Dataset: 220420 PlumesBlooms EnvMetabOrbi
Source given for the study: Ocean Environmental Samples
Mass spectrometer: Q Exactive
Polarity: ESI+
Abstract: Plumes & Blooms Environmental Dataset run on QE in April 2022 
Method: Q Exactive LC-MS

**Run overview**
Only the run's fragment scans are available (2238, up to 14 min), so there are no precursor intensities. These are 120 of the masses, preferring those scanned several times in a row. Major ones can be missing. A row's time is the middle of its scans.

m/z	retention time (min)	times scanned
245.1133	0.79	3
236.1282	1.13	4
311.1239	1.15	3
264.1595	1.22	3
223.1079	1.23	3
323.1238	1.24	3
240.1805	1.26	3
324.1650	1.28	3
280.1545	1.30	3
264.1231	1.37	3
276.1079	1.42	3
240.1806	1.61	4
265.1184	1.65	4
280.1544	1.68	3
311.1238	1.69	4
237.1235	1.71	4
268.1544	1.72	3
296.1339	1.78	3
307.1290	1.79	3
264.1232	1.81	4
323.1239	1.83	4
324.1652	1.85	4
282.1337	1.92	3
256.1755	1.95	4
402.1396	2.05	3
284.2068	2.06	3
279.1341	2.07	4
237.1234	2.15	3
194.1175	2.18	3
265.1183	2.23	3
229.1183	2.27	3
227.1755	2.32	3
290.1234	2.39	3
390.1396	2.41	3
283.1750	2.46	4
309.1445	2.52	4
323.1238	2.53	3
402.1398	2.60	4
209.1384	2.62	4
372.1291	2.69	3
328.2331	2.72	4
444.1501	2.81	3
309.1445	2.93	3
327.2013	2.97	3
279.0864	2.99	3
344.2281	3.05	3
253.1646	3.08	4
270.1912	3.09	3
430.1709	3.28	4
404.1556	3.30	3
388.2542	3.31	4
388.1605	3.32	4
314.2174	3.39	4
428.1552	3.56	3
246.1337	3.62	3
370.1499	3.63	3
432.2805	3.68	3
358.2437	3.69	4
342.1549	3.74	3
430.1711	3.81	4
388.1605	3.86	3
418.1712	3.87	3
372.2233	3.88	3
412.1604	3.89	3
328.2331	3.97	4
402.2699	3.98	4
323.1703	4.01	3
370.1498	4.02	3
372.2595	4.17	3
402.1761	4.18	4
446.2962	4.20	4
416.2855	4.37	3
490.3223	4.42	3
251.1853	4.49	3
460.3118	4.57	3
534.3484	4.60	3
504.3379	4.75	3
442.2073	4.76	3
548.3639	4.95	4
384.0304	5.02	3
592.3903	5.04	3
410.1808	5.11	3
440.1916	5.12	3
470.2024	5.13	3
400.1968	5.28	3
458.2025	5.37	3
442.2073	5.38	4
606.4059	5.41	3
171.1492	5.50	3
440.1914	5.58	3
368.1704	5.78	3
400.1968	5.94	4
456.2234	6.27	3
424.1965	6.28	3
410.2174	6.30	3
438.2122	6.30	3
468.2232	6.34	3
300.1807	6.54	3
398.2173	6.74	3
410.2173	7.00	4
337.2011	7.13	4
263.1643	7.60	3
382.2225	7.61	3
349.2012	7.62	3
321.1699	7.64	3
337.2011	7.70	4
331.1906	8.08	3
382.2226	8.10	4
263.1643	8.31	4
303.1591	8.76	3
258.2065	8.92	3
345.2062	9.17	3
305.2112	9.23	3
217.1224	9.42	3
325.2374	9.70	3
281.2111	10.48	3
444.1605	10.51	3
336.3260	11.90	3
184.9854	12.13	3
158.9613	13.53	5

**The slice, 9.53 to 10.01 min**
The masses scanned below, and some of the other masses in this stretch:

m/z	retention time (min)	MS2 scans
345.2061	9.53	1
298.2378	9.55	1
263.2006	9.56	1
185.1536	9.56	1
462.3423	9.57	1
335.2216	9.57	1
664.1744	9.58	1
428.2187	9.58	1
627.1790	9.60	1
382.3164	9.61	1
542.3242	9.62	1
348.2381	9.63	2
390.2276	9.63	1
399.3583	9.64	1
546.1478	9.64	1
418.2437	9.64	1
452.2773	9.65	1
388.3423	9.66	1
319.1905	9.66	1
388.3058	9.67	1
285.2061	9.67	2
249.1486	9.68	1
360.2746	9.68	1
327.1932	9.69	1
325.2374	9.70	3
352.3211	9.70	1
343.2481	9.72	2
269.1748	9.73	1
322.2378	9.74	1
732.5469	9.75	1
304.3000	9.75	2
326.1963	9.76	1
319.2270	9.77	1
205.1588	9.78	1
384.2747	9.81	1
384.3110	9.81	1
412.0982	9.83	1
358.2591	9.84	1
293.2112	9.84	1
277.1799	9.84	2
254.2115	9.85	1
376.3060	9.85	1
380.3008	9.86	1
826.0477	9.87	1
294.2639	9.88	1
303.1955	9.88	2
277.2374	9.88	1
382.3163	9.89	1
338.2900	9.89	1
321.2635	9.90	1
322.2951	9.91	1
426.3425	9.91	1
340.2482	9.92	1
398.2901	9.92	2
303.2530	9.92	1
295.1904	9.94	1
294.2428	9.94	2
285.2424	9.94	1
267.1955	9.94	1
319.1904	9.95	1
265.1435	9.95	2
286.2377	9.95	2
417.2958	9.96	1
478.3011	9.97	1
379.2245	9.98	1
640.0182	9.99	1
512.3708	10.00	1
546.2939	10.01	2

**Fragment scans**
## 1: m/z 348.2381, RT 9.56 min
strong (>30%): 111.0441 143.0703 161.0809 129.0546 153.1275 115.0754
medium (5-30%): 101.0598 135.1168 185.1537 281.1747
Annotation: Ion C17H34NO6+, likely [M+NH4]+ of C17H30O6; structure open. (p = 1.00). Likely class: Fatty Acyls.
Fragment ions: m/z 101.0598 C5H9O2+; m/z 111.0441 C6H7O2+; m/z 115.0754 C6H11O2+; m/z 129.0546 C6H9O3+; m/z 135.1168 C10H15+; m/z 143.0703 C7H11O3+; m/z 153.1275 C10H17O+; m/z 161.0809 C7H13O4+; m/z 185.1537 C11H21O2+; m/z 281.1747 C16H25O4+

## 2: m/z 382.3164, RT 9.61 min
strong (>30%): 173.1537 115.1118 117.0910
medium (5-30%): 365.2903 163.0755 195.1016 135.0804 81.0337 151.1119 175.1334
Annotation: Ion C19H44NO6+, likely [M+NH4]+ of C19H40O6; structure open. (p = 0.96). Likely class: Organooxygen compounds.
Fragment ions: m/z 81.0337 C5H5O+; m/z 115.1118 C7H15O+; m/z 117.0910 C6H13O2+; m/z 135.0804 C9H11O+; m/z 151.1119 C10H15O+; m/z 173.1537 C10H21O2+; m/z 175.1334 C9H19O3+; m/z 365.2903 C19H41O6+ (NH3 lost)
Possible structures for C19H40O6 [M+NH4]+ (probability): 5,8,11,14-tetramethyl-4,7,10,13,16-pentaoxaicosan-2-ol, CCCCOCC(C)OCC(C)OCC(C)OCC(C)OCC(C)O 0.07; CCCCOC(C)COC(C)COC(C)COC(C)COC(C)CO 0.04; something else 0.89

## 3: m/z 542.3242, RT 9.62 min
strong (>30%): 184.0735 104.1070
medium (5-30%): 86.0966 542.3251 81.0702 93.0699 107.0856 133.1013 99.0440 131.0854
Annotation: lysophosphatidylcholine; LPC 20:5; C28H48NO7P; [M+H]+.
Fragment ions: m/z 81.0702 C6H9+; m/z 86.0966 C5H12N+; m/z 93.0699 C7H9+; m/z 99.0440 C5H7O2+; m/z 104.1070 C5H14NO+; m/z 107.0856 C8H11+; m/z 131.0854 C10H11+; m/z 133.1013 C10H13+; m/z 184.0735 C5H15NO4P+; m/z 542.3251 precursor

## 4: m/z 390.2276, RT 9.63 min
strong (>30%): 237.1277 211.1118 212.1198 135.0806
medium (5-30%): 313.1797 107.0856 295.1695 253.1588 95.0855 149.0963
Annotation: Ion C22H32NO5+, likely [M+NH4]+ of C22H28O5; structure open. (p = 0.92).
Fragment ions: m/z 95.0855 C7H11+; m/z 107.0856 C8H11+; m/z 135.0806 C9H11O+; m/z 149.0963 C10H13O+; m/z 211.1118 C15H15O+; m/z 212.1198 C15H16O+•; m/z 253.1588 C18H21O+; m/z 295.1695 C20H23O2+; m/z 313.1797 C20H25O3+ (C2H7NO2 lost)

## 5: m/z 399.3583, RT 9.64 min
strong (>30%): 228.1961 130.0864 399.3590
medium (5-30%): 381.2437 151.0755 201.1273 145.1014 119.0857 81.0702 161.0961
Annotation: Ion C23H47N2O3+, likely [M+H]+ of C23H46N2O3; structure open. (p = 0.89).
Fragment ions: m/z 81.0702 C6H9+; m/z 119.0857 C9H11+; m/z 130.0864 C6H12NO2+; m/z 145.1014 C11H13+; m/z 151.0755 C9H11O2+; m/z 161.0961 C11H13O+; m/z 201.1273 C14H17O+; m/z 228.1961 C13H26NO2+; m/z 399.3590 precursor

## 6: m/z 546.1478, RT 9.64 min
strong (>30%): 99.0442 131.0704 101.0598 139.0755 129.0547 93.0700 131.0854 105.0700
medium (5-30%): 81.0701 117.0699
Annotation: Small ions: 139.0755 C8H11O2+, 131.0854 C10H11+, 131.0704 C6H11O3+, 129.0547 C6H9O3+, 117.0699 C9H9+, 105.0700 C8H9+, 101.0598 C5H9O2+, 99.0442 C5H7O2+, 93.0700 C7H9+, 81.0701 C6H9+.

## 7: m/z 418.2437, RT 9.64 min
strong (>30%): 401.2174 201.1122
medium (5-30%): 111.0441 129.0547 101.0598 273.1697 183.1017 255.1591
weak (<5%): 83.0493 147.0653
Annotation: Ion formula C20H36NO8+; adduct and structure open. (p = 1.00). Likely class: Carboxylic acids and derivatives.
Fragment ions: m/z 83.0493 C5H7O+; m/z 101.0598 C5H9O2+; m/z 111.0441 C6H7O2+; m/z 129.0547 C6H9O3+; m/z 147.0653 C6H11O4+; m/z 183.1017 C10H15O3+; m/z 201.1122 C10H17O4+; m/z 255.1591 C14H23O4+; m/z 273.1697 C14H25O5+; m/z 401.2174 C20H33O8+ (NH3 lost)

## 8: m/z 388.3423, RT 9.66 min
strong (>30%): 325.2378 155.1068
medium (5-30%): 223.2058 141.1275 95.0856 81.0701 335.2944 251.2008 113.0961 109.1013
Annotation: Ion formula probably C22H46NO4+. Some main peaks are unassigned, so the spectrum may be mixed.

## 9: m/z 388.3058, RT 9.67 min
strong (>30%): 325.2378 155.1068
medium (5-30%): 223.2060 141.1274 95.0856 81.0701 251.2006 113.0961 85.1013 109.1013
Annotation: Ion formula probably C21H42NO5+. (p = 0.72).
Fragment ions: m/z 81.0701 C6H9+; m/z 85.1013 C6H13+; m/z 95.0856 C7H11+; m/z 109.1013 C8H13+; m/z 113.0961 C7H13O+; m/z 141.1274 C9H17O+; m/z 155.1068 C9H15O2+; m/z 223.2060 C15H27O+; m/z 325.2378 C19H33O4+

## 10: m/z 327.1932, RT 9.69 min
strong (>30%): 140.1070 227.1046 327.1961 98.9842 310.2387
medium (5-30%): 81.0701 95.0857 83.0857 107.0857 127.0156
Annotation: Ion C14H32O6P+, likely [M+H]+ of C14H31O6P; structure open. (p = 0.80).
Fragment ions: m/z 81.0701 C6H9+; m/z 83.0857 C6H11+; m/z 95.0857 C7H11+; m/z 98.9842 H4O4P+; m/z 107.0857 C8H11+; m/z 127.0156 C2H8O4P+; m/z 227.1046 C8H20O5P+; m/z 327.1961 precursor
Possible structures for C14H31O6P [M+H]+ (probability): CCCCOCCOP(=O)(OCC)OCCOCCCC (in silico) 0.16; something else 0.84

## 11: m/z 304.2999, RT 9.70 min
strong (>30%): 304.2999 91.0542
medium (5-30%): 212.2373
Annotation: Benzododecinium, CCCCCCCCCCCC[N+](C)(C)Cc1ccccc1 or a close isomer (C21H38N, [M]+). (p = 0.97). Likely class: Benzene and substituted derivatives.
Fragment ions: m/z 91.0542 C7H7+; m/z 212.2373 C14H30N+ (C7H8 lost); m/z 304.2999 precursor

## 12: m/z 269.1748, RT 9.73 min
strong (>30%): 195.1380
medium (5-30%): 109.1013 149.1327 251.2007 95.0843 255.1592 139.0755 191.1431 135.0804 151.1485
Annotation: Ion C15H25O4+, likely [M+H]+ of C15H24O4; structure open. (p = 0.89).
Fragment ions: m/z 109.1013 C8H13+; m/z 135.0804 C9H11O+; m/z 139.0755 C8H11O2+; m/z 149.1327 C11H17+; m/z 151.1485 C11H19+; m/z 191.1431 C13H19O+ (C2H6O3 lost); m/z 195.1380 C12H19O2+ (C3H6O2 lost); m/z 255.1592 C14H23O4+ (CH2 lost)

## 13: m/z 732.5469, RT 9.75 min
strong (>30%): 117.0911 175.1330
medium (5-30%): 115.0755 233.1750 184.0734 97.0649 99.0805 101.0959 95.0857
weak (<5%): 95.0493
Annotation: Tentatively PPG (12), CC(O)COC(C)COC(C)COC(C)COC(C)COC(C)COC(C)COC(C)COC(C)COC(C)COC(C)COC(C)CO (C36H74O13, [M+NH4]+). (p = 0.66). Likely class: Organooxygen compounds.
Fragment ions: m/z 95.0493 C6H7O+; m/z 95.0857 C7H11+; m/z 97.0649 C6H9O+; m/z 99.0805 C6H11O+; m/z 101.0959 C6H13O+; m/z 115.0755 C6H11O2+; m/z 117.0911 C6H13O2+; m/z 175.1330 C9H19O3+; m/z 233.1750 C12H25O4+
Possible structures for C36H74O13 [M+NH4]+ (probability): PPG (12), CC(O)COC(C)COC(C)COC(C)COC(C)COC(C)COC(C)COC(C)COC(C)COC(C)COC(C)COC(C)CO 0.66; OCCCOCCCOCCCOCCCOCCCOCCCOCCCOCCCOCCCOCCCOCCCOCCCO 0.05; something else 0.29

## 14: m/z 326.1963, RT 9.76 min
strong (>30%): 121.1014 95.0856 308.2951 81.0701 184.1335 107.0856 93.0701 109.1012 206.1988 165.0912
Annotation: Ion formula probably C17H28NO5+. (p = 0.57).
Fragment ions: m/z 81.0701 C6H9+; m/z 93.0701 C7H9+; m/z 95.0856 C7H11+; m/z 107.0856 C8H11+; m/z 109.1012 C8H13+; m/z 121.1014 C9H13+; m/z 165.0912 C10H13O2+; m/z 184.1335 C10H18NO2+

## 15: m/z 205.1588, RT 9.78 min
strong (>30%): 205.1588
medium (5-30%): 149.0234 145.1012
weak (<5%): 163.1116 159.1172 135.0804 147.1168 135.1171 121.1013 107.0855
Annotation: Ion formula C14H21O+; adduct and structure open. (p = 1.00).
Fragment ions: m/z 107.0855 C8H11+ (C6H10O lost); m/z 121.1013 C9H13+ (C5H8O lost); m/z 135.0804 C9H11O+ (C5H10 lost); m/z 135.1171 C10H15+ (C4H6O lost); m/z 145.1012 C11H13+ (C3H8O lost); m/z 147.1168 C11H15+ (C3H6O lost); m/z 159.1172 C12H15+ (C2H6O lost); m/z 163.1116 C11H15O+ (C3H6 lost); m/z 205.1588 precursor

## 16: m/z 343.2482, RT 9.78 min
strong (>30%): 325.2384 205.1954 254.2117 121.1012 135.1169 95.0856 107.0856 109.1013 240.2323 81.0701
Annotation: Ion C19H35O5+, likely [M+H]+ of C19H34O5; structure open. (p = 0.76).
Fragment ions: m/z 81.0701 C6H9+; m/z 95.0856 C7H11+; m/z 107.0856 C8H11+; m/z 109.1013 C8H13+; m/z 121.1012 C9H13+; m/z 135.1169 C10H15+; m/z 205.1954 C15H25+; m/z 325.2384 C19H33O4+ (H2O lost)

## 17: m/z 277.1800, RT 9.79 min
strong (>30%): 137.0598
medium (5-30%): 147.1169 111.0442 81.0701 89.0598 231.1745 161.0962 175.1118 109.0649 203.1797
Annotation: Ion formula C17H25O3+; adduct and structure open. (p = 1.00).
Fragment ions: m/z 81.0701 C6H9+; m/z 109.0649 C7H9O+; m/z 111.0442 C6H7O2+; m/z 137.0598 C8H9O2+; m/z 147.1169 C11H15+; m/z 161.0962 C11H13O+; m/z 175.1118 C12H15O+; m/z 203.1797 C15H23+ (C2H2O3 lost); m/z 231.1745 C16H23O+ (CH2O2 lost)

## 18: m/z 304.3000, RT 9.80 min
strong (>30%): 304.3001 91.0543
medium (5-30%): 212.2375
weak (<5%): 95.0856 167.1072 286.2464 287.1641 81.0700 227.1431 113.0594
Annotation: Benzododecinium, CCCCCCCCCCCC[N+](C)(C)Cc1ccccc1 or a close isomer (C21H38N, [M]+). (p = 0.94). Likely class: Benzene and substituted derivatives.
Fragment ions: m/z 91.0543 C7H7+; m/z 95.0856 C7H11+; m/z 212.2375 C14H30N+ (C7H8 lost); m/z 304.3001 precursor

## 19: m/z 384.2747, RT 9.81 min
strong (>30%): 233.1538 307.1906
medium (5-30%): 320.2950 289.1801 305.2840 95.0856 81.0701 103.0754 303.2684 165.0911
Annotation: Ion C21H38NO5+, likely [M+NH4]+ of C21H34O5; structure open.

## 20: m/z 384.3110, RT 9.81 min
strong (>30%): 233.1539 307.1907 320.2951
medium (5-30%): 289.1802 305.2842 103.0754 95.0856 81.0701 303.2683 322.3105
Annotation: Ion formula probably C22H42NO4+. Some main peaks are unassigned, so the spectrum may be mixed.

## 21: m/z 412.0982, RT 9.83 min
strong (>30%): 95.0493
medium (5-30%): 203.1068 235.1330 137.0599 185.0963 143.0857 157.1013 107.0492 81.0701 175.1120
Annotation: Ion formula probably C19H23ClNO5S+. (p = 0.51).
Fragment ions: m/z 81.0701 C6H9+; m/z 95.0493 C6H7O+; m/z 107.0492 C7H7O+; m/z 137.0599 C8H9O2+; m/z 143.0857 C11H11+; m/z 157.1013 C12H13+; m/z 175.1120 C12H15O+; m/z 185.0963 C13H13O+; m/z 203.1068 C13H15O2+; m/z 235.1330 C14H19O3+

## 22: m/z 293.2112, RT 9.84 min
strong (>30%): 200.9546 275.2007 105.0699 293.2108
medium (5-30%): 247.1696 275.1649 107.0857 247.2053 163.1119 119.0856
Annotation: Ion formula C18H29O3+; adduct and structure open. (p = 1.00).
Fragment ions: m/z 105.0699 C8H9+; m/z 107.0857 C8H11+; m/z 119.0856 C9H11+; m/z 163.1119 C11H15O+; m/z 247.1696 C16H23O2+ (C2H6O lost); m/z 247.2053 C17H27O+ (CH2O2 lost); m/z 275.2007 C18H27O2+ (H2O lost); m/z 293.2108 precursor
Possible structures for C18H28O3 [M+H]+ (probability): FA 18:4+1O, CCC=CCC1C(=O)C=CC1CCCCCCCC(=O)O 0.14; something else 0.86

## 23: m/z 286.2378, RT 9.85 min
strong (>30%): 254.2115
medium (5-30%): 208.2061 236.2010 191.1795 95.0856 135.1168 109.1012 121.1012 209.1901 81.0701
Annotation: Ion formula C16H32NO3+; adduct and structure open. (p = 1.00).
Fragment ions: m/z 81.0701 C6H9+; m/z 95.0856 C7H11+; m/z 109.1012 C8H13+; m/z 121.1012 C9H13+; m/z 135.1168 C10H15+; m/z 191.1795 C14H23+; m/z 208.2061 C14H26N+ (C2H6O3 lost); m/z 209.1901 C14H25O+ (C2H7NO2 lost); m/z 236.2010 C15H26NO+; m/z 254.2115 C15H28NO2+ (CH4O lost)

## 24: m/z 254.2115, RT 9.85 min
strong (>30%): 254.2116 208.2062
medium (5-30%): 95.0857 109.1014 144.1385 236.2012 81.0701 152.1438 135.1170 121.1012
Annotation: Ion formula C15H28NO2+; adduct and structure open. (p = 0.99).
Fragment ions: m/z 81.0701 C6H9+; m/z 95.0857 C7H11+; m/z 109.1014 C8H13+; m/z 121.1012 C9H13+; m/z 135.1170 C10H15+; m/z 144.1385 C8H18NO+; m/z 152.1438 C10H18N+; m/z 208.2062 C14H26N+ (CH2O2 lost); m/z 236.2012 C15H26NO+ (H2O lost); m/z 254.2116 precursor

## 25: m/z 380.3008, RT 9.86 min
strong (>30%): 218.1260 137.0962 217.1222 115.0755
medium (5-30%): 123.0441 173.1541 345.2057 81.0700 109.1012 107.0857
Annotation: Ion formula probably C19H42NO6+. This ion alone may not settle the call. (p = 0.89).
Fragment ions: m/z 81.0700 C6H9+; m/z 107.0857 C8H11+; m/z 109.1012 C8H13+; m/z 115.0755 C6H11O2+; m/z 123.0441 C7H7O2+; m/z 137.0962 C9H13O+; m/z 173.1541 C10H21O2+

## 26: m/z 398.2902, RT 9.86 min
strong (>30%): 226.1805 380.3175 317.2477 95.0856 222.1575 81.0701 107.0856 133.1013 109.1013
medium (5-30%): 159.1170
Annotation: Ion formula C22H40NO5+; adduct and structure open. (p = 0.98).
Fragment ions: m/z 81.0701 C6H9+; m/z 95.0856 C7H11+; m/z 107.0856 C8H11+; m/z 109.1013 C8H13+; m/z 133.1013 C10H13+; m/z 159.1170 C12H15+; m/z 226.1805 C13H24NO2+; m/z 317.2477 C21H33O2+

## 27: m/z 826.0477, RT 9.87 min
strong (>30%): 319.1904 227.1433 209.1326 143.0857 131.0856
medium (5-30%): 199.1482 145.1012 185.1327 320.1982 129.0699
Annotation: Small ions: 145.1012 C11H13+, 143.0857 C11H11+, 131.0856 C10H11+, 129.0699 C10H9+.

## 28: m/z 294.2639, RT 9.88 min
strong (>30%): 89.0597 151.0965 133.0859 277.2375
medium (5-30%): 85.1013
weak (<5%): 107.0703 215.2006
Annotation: Ion C15H36NO4+, likely [M+NH4]+ of C15H32O4; structure open. (p = 0.99). Likely class: Organooxygen compounds.
Fragment ions: m/z 85.1013 C6H13+; m/z 107.0703 C4H11O3+; m/z 151.0965 C6H15O4+; m/z 277.2375 C15H33O4+ (NH3 lost)
Possible structures for C15H32O4 [M+NH4]+ (probability): 2-[2-(2-nonoxyethoxy)ethoxy]ethanol, CCCCCCCCCOCCOCCOCCO 0.45; 2-[2-[2-(7-methyloctoxy)ethoxy]ethoxy]ethanol, CC(C)CCCCCCOCCOCCOCCO 0.04; something else 0.51

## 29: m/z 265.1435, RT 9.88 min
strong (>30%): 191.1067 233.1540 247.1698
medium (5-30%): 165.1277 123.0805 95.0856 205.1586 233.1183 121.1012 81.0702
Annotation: Ion C15H21O4+, likely [M+H]+ of C15H20O4; structure open. (p = 0.85).
Fragment ions: m/z 81.0702 C6H9+; m/z 95.0856 C7H11+; m/z 121.1012 C9H13+; m/z 123.0805 C8H11O+; m/z 165.1277 C11H17O+; m/z 191.1067 C12H15O2+ (C3H6O2 lost); m/z 233.1183 C14H17O3+ (CH4O lost)

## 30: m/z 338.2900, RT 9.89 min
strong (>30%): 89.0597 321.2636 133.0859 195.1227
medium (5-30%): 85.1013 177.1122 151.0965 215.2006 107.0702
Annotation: Ion C17H40NO5+, likely [M+NH4]+ of C17H36O5; structure open. (p = 1.00). Likely class: Organooxygen compounds.
Fragment ions: m/z 85.1013 C6H13+; m/z 107.0702 C4H11O3+; m/z 151.0965 C6H15O4+; m/z 195.1227 C8H19O5+; m/z 321.2636 C17H37O5+ (NH3 lost)
Possible structures for C17H36O5 [M+NH4]+ (probability): 2-[2-[2-(2-nonoxyethoxy)ethoxy]ethoxy]ethanol, CCCCCCCCCOCCOCCOCCOCCO 0.34; 2-[2-[2-[2-(7-methyloctoxy)ethoxy]ethoxy]ethoxy]ethanol, CC(C)CCCCCCOCCOCCOCCOCCO 0.06; something else 0.60

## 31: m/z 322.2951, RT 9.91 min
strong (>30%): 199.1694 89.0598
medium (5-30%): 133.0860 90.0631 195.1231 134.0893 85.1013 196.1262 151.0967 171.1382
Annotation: Ion formula probably C17H40NO4+. Some main peaks are unassigned, so the spectrum may be mixed.

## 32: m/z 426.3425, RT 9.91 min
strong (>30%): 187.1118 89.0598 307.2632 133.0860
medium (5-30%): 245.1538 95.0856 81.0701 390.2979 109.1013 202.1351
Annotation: Ion C21H48NO7+, likely [M+NH4]+ of C21H44O7; structure open. (p = 0.88). Likely class: Organooxygen compounds. This scan alone may not settle the call.
Fragment ions: m/z 81.0701 C6H9+; m/z 89.0598 C4H9O2+; m/z 95.0856 C7H11+; m/z 109.1013 C8H13+; m/z 133.0860 C6H13O3+; m/z 187.1118 C13H15O+; m/z 202.1351 C14H18O+•; m/z 307.2632 C20H35O2+
Possible structures for C21H44O7 [M+NH4]+ (probability): CCCCCCCCCOCCOCCOCCOCCOCCOCCO 0.18; something else 0.82

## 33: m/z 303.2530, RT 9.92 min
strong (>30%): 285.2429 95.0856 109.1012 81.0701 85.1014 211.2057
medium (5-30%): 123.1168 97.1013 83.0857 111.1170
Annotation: Tentatively the lipid MG 14:0 (C17H34O4, [M+H]+). (p = 0.63).
Fragment ions: m/z 81.0701 C6H9+; m/z 83.0857 C6H11+; m/z 85.1014 C6H13+; m/z 95.0856 C7H11+; m/z 97.1013 C7H13+; m/z 109.1012 C8H13+; m/z 111.1170 C8H15+; m/z 123.1168 C9H15+; m/z 211.2057 C14H27O+ (C3H8O3 lost); m/z 285.2429 C17H33O3+ (H2O lost)

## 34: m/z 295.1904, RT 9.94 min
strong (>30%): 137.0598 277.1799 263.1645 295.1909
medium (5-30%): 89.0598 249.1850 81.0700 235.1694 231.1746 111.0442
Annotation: Ion formula C17H27O4+; adduct and structure open. (p = 1.00).
Fragment ions: m/z 81.0700 C6H9+; m/z 111.0442 C6H7O2+; m/z 137.0598 C8H9O2+; m/z 231.1746 C16H23O+ (CH2O2 + H2O lost); m/z 235.1694 C15H23O2+ (C2H4O2 lost); m/z 249.1850 C16H25O2+ (CH2O2 lost); m/z 263.1645 C16H23O3+ (CH4O lost); m/z 277.1799 C17H25O3+ (H2O lost); m/z 295.1909 precursor

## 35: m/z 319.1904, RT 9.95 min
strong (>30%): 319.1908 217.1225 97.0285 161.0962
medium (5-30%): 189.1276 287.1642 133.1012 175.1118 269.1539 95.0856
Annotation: Ion formula C19H27O4+; adduct and structure open. (p = 1.00).
Fragment ions: m/z 95.0856 C7H11+; m/z 97.0285 C5H5O2+; m/z 133.1012 C10H13+; m/z 161.0962 C11H13O+; m/z 175.1118 C12H15O+; m/z 189.1276 C13H17O+; m/z 217.1225 C14H17O2+; m/z 269.1539 C18H21O2+; m/z 287.1642 C18H23O3+ (CH4O lost); m/z 319.1908 precursor

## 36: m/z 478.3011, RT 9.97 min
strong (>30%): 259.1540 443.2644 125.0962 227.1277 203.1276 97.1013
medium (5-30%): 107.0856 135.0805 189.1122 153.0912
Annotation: Ion formula probably C23H44NO9+.
Fragment ions: m/z 97.1013 C7H13+; m/z 107.0856 C8H11+; m/z 125.0962 C8H13O+; m/z 135.0805 C9H11O+; m/z 153.0912 C9H13O2+; m/z 189.1122 C9H17O4+; m/z 203.1276 C10H19O4+; m/z 227.1277 C12H19O4+; m/z 259.1540 C13H23O5+; m/z 443.2644 C23H39O8+ (H2O + NH3 lost)

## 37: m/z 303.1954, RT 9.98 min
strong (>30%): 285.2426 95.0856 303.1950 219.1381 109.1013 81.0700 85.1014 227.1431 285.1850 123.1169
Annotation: Ion formula C19H27O3+; adduct and structure open. (p = 1.00).
Fragment ions: m/z 81.0700 C6H9+; m/z 85.1014 C6H13+; m/z 95.0856 C7H11+; m/z 109.1013 C8H13+; m/z 123.1169 C9H15+; m/z 219.1381 C14H19O2+ (C5H8O lost); m/z 227.1431 C16H19O+ (C3H8O2 lost); m/z 285.1850 C19H25O2+ (H2O lost); m/z 303.1950 precursor

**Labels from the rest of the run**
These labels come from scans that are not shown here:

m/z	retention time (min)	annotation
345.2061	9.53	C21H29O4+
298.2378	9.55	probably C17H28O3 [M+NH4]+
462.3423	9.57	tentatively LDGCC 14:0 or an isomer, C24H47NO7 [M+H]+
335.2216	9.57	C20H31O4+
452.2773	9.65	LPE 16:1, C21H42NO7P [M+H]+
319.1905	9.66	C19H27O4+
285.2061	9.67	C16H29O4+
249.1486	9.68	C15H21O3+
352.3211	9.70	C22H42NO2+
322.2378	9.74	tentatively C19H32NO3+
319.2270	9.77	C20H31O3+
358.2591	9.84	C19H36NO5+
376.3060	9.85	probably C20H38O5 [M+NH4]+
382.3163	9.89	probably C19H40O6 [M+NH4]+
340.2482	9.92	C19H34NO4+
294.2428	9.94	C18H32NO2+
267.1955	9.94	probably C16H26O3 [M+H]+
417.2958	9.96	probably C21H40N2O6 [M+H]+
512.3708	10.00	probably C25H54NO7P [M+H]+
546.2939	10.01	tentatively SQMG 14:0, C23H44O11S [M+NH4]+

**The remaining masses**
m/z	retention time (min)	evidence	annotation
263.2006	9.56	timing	probably [M+H-H2O]+ of the molecule that gives 298.2378 (C17H28O3)
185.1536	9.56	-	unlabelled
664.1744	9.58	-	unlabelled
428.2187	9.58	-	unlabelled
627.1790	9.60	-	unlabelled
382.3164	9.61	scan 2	probably C19H40O6 [M+NH4]+
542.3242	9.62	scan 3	LPC 20:5, C28H48NO7P [M+H]+
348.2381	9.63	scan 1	probably C17H30O6 [M+NH4]+
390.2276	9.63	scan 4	probably C22H28O5 [M+NH4]+
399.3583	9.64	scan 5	probably C23H46N2O3 [M+H]+
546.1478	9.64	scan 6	unlabelled
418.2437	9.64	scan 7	C20H36NO8+
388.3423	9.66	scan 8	tentatively C22H46NO4+ (the spectrum may be mixed)
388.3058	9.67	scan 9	tentatively C21H42NO5+
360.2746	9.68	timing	probably [M+NH4]+ of the molecule that gives 343.2481 (C19H34O5)
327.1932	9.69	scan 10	probably C14H31O6P [M+H]+
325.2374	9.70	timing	probably [M+H-H2O]+ of the molecule that gives 343.2481 (C19H34O5)
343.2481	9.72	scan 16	probably C19H34O5 [M+H]+
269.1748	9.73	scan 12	probably C15H24O4 [M+H]+
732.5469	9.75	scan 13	tentatively PPG (12), C36H74O13 [M+NH4]+, usually a lab contaminant
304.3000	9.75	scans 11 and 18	Benzododecinium or an isomer, C21H38N [M]+, usually a lab contaminant
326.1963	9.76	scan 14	tentatively C17H28NO5+
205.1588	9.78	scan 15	C14H21O+
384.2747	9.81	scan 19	probably C21H34O5 [M+NH4]+
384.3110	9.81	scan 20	tentatively C22H42NO4+ (the spectrum may be mixed)
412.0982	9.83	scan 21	tentatively C19H23ClNO5S+
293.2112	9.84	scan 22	C18H29O3+
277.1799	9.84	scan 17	C17H25O3+
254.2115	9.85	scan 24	C15H28NO2+
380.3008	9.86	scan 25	tentatively C19H42NO6+
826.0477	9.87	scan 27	unlabelled
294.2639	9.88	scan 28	probably C15H32O4 [M+NH4]+
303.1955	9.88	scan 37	C19H27O3+
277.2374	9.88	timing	probably [M+H]+ of the molecule that gives 294.2639 (C15H32O4)
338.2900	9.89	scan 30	probably C17H36O5 [M+NH4]+
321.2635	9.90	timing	probably [M+H]+ of the molecule that gives 338.2900 (C17H36O5)
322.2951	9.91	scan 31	tentatively C17H40NO4+ (the spectrum may be mixed)
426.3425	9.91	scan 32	probably C21H44O7 [M+NH4]+
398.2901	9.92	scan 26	C22H40NO5+
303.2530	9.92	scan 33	tentatively MG 14:0, C17H34O4 [M+H]+
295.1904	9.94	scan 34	C17H27O4+
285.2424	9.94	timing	probably [M+H-H2O]+ of the molecule that gives 303.2530 (tentatively MG 14:0)
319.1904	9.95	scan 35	C19H27O4+
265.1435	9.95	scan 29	probably C15H20O4 [M+H]+
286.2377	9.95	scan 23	C16H32NO3+
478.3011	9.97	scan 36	tentatively C23H44NO9+
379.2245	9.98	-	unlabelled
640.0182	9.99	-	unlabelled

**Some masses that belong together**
- At 9.55 min, 2 masses probably come from one molecule, C17H28O3: 298.2378 [M+NH4]+ and 263.2006 [M+H-H2O]+.
- At 9.72 min, 3 masses probably come from one molecule, C19H34O5: 343.2481 [M+H]+, 360.2746 [M+NH4]+ and 325.2374 [M+H-H2O]+.
- At 9.88 min, 2 masses probably come from one molecule, C15H32O4: 294.2639 [M+NH4]+ and 277.2374 [M+H]+.
- At 9.89 min, 2 masses probably come from one molecule, C17H36O5: 338.2900 [M+NH4]+ and 321.2635 [M+H]+.
- At 9.92 min, 2 masses probably come from one molecule, tentatively MG 14:0 (C17H34O4): 303.2530 [M+H]+ and 285.2424 [M+H-H2O]+.